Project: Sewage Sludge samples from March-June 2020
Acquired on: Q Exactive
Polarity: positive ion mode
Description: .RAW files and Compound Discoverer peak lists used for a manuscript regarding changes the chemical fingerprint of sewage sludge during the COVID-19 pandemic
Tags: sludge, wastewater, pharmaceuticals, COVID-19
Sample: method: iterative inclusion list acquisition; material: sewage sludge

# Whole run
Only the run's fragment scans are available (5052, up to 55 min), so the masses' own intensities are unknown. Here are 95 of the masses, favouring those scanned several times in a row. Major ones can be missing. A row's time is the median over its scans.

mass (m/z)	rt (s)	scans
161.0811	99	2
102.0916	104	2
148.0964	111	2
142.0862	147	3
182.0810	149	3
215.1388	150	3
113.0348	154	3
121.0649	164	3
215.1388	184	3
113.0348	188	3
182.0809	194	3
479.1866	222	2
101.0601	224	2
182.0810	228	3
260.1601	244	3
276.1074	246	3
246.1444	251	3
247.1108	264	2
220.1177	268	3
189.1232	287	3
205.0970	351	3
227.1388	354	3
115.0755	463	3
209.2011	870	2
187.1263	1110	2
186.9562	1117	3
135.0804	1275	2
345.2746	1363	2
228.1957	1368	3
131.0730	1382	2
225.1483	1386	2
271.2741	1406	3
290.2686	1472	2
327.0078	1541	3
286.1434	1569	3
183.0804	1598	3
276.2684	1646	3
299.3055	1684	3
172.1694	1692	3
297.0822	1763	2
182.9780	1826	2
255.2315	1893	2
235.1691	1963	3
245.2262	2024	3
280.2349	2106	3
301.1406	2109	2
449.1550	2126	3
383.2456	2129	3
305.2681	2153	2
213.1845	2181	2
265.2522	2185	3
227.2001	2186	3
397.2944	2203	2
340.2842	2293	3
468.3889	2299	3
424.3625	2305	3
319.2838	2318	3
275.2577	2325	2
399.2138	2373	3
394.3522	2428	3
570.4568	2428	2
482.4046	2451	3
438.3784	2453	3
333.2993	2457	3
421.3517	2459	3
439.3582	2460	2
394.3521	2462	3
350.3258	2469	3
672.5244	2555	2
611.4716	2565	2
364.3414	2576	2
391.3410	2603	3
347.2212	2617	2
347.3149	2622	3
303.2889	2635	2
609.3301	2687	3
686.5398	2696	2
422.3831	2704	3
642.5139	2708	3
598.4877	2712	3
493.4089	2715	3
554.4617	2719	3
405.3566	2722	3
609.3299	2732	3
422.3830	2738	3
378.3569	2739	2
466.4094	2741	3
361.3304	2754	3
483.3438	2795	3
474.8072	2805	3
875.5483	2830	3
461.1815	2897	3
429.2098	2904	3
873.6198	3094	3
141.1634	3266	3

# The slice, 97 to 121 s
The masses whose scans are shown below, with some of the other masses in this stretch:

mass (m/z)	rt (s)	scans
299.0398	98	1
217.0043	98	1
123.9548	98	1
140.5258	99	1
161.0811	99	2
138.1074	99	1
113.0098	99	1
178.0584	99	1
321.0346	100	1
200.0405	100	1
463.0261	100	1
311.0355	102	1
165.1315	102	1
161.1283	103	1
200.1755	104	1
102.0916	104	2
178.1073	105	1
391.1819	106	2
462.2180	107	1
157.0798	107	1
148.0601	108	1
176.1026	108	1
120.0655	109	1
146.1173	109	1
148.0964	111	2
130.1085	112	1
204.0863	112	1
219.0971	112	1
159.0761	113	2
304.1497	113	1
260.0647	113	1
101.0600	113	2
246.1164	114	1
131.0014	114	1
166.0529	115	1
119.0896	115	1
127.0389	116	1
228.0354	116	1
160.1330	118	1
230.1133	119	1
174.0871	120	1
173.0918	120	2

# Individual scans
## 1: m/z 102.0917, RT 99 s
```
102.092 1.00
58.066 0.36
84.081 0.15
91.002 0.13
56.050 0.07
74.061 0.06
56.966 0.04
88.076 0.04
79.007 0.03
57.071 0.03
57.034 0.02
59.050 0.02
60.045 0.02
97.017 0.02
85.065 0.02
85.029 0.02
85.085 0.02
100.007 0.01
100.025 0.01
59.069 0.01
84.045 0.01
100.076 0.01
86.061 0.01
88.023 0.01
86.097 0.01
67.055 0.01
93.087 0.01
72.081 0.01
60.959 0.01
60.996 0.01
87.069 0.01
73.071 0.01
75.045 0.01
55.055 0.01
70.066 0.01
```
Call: Precursor loses H2O to 84.081, C2H4 to 74.061, C2H6O to 56.050. Fragments with one fitting formula: 88.076 C4H10NO+, 85.065 C5H9O+, 84.081 C5H10N+. Commonly read as 84.081 (lysine or pipecolate immonium), though other structures fit. Formula: undetermined. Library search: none.

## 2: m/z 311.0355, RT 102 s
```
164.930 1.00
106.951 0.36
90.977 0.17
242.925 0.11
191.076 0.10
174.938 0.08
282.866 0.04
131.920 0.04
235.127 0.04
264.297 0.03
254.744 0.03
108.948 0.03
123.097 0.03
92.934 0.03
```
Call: Reads as inorganic or metal-containing ion.

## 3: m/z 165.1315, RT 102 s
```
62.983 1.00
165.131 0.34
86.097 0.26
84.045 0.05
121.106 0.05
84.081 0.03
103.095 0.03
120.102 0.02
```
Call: Formula: undetermined. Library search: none.

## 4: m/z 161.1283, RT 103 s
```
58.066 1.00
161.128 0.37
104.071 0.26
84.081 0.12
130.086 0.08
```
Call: The ion is C7H17N2O2+.
Peak formulas, by exact mass:
m/z 161.128 precursor
m/z 130.086 C6H12NO2+ (CH5N lost)
m/z 104.071 C4H10NO2+ (C3H7N lost)
m/z 84.081 C5H10N+ (C2H7NO2 lost)
m/z 58.066 C3H8N+

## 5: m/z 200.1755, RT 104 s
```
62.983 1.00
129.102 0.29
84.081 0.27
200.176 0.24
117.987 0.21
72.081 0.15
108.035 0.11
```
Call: The ion is C10H22N3O+. This ion alone may not settle the call.

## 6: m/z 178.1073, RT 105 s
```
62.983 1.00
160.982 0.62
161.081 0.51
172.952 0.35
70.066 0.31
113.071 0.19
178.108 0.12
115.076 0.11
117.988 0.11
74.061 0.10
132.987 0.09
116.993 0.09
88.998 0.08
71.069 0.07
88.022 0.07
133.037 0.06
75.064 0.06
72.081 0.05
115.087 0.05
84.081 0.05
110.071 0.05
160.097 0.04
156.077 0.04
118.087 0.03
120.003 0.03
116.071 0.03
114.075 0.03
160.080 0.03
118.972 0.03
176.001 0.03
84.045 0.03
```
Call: C7H16NO4+; most likely C7H15NO4 as [M+H]+. No structure assigned.

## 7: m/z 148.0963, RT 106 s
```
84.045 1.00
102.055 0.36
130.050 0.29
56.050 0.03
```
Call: The ion is C6H14NO3+.
Peak formulas, by exact mass:
m/z 102.055 C4H8NO2+ (C2H6O lost)
m/z 84.045 C4H6NO+

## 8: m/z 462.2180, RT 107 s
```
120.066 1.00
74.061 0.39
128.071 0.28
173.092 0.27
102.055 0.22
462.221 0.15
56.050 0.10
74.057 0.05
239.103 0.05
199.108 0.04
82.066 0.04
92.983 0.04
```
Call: Fragments with one fitting formula: 128.071 C6H10NO2+, 120.066 C4H10NO3+, 102.055 C4H8NO2+, 74.061 C3H8NO+. Formula: undetermined. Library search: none.

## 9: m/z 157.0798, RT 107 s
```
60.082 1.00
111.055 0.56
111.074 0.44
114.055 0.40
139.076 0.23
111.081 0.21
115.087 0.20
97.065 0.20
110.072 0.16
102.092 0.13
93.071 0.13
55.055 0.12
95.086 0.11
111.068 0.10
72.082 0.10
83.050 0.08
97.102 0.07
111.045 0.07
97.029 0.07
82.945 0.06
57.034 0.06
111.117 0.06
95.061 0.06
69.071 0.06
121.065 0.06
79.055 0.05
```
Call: [M+H]+ of C6H9N3O2; best candidate, uncertain: histidine, NC(Cc1c[nH]cn1)C(=O)O. What was isolated is the M+1 isotope of that ion.

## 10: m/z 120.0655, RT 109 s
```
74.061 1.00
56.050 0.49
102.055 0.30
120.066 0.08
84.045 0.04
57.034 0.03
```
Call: The ion is C4H10NO3+.
Peak formulas, by exact mass:
m/z 120.066 precursor
m/z 102.055 C4H8NO2+ (H2O lost)
m/z 74.061 C3H8NO+ (CH2O2 lost)
m/z 56.050 C3H6N+ (CH2O2 + H2O lost)

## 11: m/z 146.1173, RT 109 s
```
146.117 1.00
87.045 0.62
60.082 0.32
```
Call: The ion is C7H16NO2+.
Peak formulas, by exact mass:
m/z 146.117 precursor
m/z 87.045 C4H7O2+ (C3H9N lost)
m/z 60.082 C3H10N+ (C4H6O2 lost)

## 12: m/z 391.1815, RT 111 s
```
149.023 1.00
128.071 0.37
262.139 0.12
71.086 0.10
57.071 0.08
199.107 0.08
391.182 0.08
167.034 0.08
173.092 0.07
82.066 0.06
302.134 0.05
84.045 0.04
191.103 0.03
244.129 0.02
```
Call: Precursor loses C5H7NO3 to 262.139. Fragments with one fitting formula: 128.071 C6H10NO2+, 82.066 C5H8N+. Formula: undetermined. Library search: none.

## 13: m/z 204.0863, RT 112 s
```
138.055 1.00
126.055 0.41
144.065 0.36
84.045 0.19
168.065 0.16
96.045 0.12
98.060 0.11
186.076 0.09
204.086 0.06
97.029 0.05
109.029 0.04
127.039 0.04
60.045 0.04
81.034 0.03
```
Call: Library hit: N-acetylglucosamine; C8H15NO6; [M+H-H2O]+; CC(O)=NC1C(O)OC(CO)C(O)C1O. Alternative with the same formula: N-Acetyl-D-Mannosamine (CC(=O)NC(C=O)C(O)C(O)C(O)CO).
Peak formulas, by exact mass:
m/z 204.086 precursor
m/z 186.076 C8H12NO4+ (H2O lost)
m/z 168.065 C8H10NO3+ (2 H2O lost)
m/z 144.065 C6H10NO3+ (C2H4O2 lost)
m/z 138.055 C7H8NO2+
m/z 127.039 C6H7O3+ (C2H7NO2 lost)
m/z 126.055 C6H8NO2+ (C2H6O3 lost)
m/z 109.029 C6H5O2+
m/z 98.060 C5H8NO+
m/z 97.029 C5H5O2+
m/z 96.045 C5H6NO+
m/z 84.045 C4H6NO+
m/z 81.034 C5H5O+
m/z 60.045 C2H6NO+

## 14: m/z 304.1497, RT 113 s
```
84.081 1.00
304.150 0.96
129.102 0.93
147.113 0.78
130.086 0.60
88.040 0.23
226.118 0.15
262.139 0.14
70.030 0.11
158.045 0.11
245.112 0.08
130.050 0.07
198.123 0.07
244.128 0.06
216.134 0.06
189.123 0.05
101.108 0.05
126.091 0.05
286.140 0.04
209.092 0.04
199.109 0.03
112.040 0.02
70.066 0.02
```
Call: C12H22N3O6+; most likely C12H21N3O6 as [M+H]+. No structure assigned.
Peak formulas, by exact mass:
m/z 304.150 precursor
m/z 286.140 C12H20N3O5+ (H2O lost)
m/z 158.045 C6H8NO4+
m/z 147.113 C6H15N2O2+
m/z 130.086 C6H12NO2+
m/z 130.050 C5H8NO3+
m/z 129.102 C6H13N2O+
m/z 126.091 C7H12NO+
m/z 101.108 C5H13N2+
m/z 88.040 C3H6NO2+
m/z 84.081 C5H10N+
m/z 70.030 C3H4NO+

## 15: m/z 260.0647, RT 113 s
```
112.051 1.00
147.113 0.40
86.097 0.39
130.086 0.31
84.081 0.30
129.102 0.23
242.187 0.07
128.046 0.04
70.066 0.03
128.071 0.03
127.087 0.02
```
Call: Fragments with one fitting formula: 112.051 C4H6N3O+. Formula: undetermined. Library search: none.

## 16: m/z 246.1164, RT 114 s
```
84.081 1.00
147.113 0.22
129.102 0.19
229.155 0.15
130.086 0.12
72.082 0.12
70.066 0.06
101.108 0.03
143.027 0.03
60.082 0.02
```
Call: Fragments with one fitting formula: 130.086 C6H12NO2+, 84.081 C5H10N+. Commonly read as 84.081 (lysine or pipecolate immonium), though other structures fit. Formula: undetermined. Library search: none.

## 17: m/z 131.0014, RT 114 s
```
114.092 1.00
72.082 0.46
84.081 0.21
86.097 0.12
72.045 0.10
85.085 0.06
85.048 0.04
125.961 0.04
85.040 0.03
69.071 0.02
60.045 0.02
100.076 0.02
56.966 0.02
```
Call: Formula: undetermined. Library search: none.

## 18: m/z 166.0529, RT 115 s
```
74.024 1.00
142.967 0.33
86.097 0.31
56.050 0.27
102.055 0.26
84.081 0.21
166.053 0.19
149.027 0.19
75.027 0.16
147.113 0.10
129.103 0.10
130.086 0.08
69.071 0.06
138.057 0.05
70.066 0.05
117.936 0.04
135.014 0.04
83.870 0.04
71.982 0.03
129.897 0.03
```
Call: Likely Methionine sulfoxide, C[S+]([O-])CCC(N)C(=O)O (C5H11NO3S, [M+H]+).
Possible structures for C5H11NO3S [M+H]+ (probability):
Methionine sulfoxide, C[S+]([O-])CCC(N)C(=O)O (0.80)
other (0.20)
Peak formulas, by exact mass:
m/z 166.053 precursor
m/z 149.027 C5H9O3S+ (NH3 lost)
m/z 102.055 C4H8NO2+ from *CCC(N)C(=O)O
m/z 86.097 C5H12N+ (SO3 lost)
m/z 84.081 C5H10N+ (H2O3S lost)
m/z 74.024 C2H4NO2+ (C3H8OS lost)
m/z 70.066 C4H8N+ (CH4O3S lost)
m/z 69.071 C5H9+ (H3NO3S lost)
m/z 56.050 C3H6N+

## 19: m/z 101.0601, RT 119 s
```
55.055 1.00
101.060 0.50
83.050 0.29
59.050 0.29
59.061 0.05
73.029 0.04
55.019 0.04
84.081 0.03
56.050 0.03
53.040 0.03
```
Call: C5H9O2+; most likely C5H8O2 as [M+H]+. No structure assigned.
Possible structures for C5H8O2 [M+H]+ (probability):
5-valerolactone, O=C1CCCCO1 (0.24)
pent-2-enoic acid, CCC=CC(=O)O (0.09)
4-ethyloxetan-2-one, CCC1CC(=O)O1 (0.05)
other (0.62)
Peak formulas, by exact mass:
m/z 101.060 precursor
m/z 83.050 C5H7O+ (H2O lost)
m/z 59.050 C3H7O+ (C2H2O lost)
m/z 55.055 C4H7+ (CH2O2 lost)

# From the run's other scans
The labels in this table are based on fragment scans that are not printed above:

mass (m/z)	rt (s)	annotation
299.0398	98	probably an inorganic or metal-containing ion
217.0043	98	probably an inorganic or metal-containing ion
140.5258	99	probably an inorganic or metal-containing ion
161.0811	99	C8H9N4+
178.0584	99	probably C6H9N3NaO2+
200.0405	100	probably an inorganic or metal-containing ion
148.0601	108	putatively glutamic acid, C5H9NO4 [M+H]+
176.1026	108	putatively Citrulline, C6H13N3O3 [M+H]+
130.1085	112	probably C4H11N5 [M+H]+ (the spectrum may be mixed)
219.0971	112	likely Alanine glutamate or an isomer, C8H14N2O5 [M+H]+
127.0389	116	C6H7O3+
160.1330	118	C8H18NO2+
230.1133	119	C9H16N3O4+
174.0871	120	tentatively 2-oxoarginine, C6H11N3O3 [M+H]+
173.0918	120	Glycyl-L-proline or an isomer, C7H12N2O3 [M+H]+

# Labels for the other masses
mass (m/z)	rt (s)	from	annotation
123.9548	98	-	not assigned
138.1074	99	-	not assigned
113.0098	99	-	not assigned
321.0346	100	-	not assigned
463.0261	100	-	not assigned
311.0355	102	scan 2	probably an inorganic or metal-containing ion
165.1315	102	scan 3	not assigned
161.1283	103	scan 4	C7H17N2O2+
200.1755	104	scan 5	probably C10H22N3O+
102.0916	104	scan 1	not assigned
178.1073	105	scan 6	probably C7H15NO4 [M+H]+
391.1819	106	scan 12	not assigned
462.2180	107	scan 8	not assigned
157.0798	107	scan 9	perhaps an isotope peak of C6H10N3O2+
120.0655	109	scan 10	C4H10NO3+
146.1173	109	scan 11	C7H16NO2+
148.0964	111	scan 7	C6H14NO3+
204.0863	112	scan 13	putatively N-acetylglucosamine or an isomer, C8H15NO6 [M+H-H2O]+
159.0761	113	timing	probably [M+H-NH3]+ of the molecule that gives 176.1026 (putatively Citrulline)
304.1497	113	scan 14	probably C12H21N3O6 [M+H]+
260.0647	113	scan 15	not assigned
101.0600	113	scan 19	probably C5H8O2 [M+H]+
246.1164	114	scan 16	not assigned
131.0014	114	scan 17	not assigned
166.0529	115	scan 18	likely Methionine sulfoxide, C5H11NO3S [M+H]+
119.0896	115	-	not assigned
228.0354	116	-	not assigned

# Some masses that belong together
- At 108 s, 2 masses probably come from one molecule, putatively Citrulline (C6H13N3O3): 176.1026 [M+H]+ and 159.0761 [M+H-NH3]+.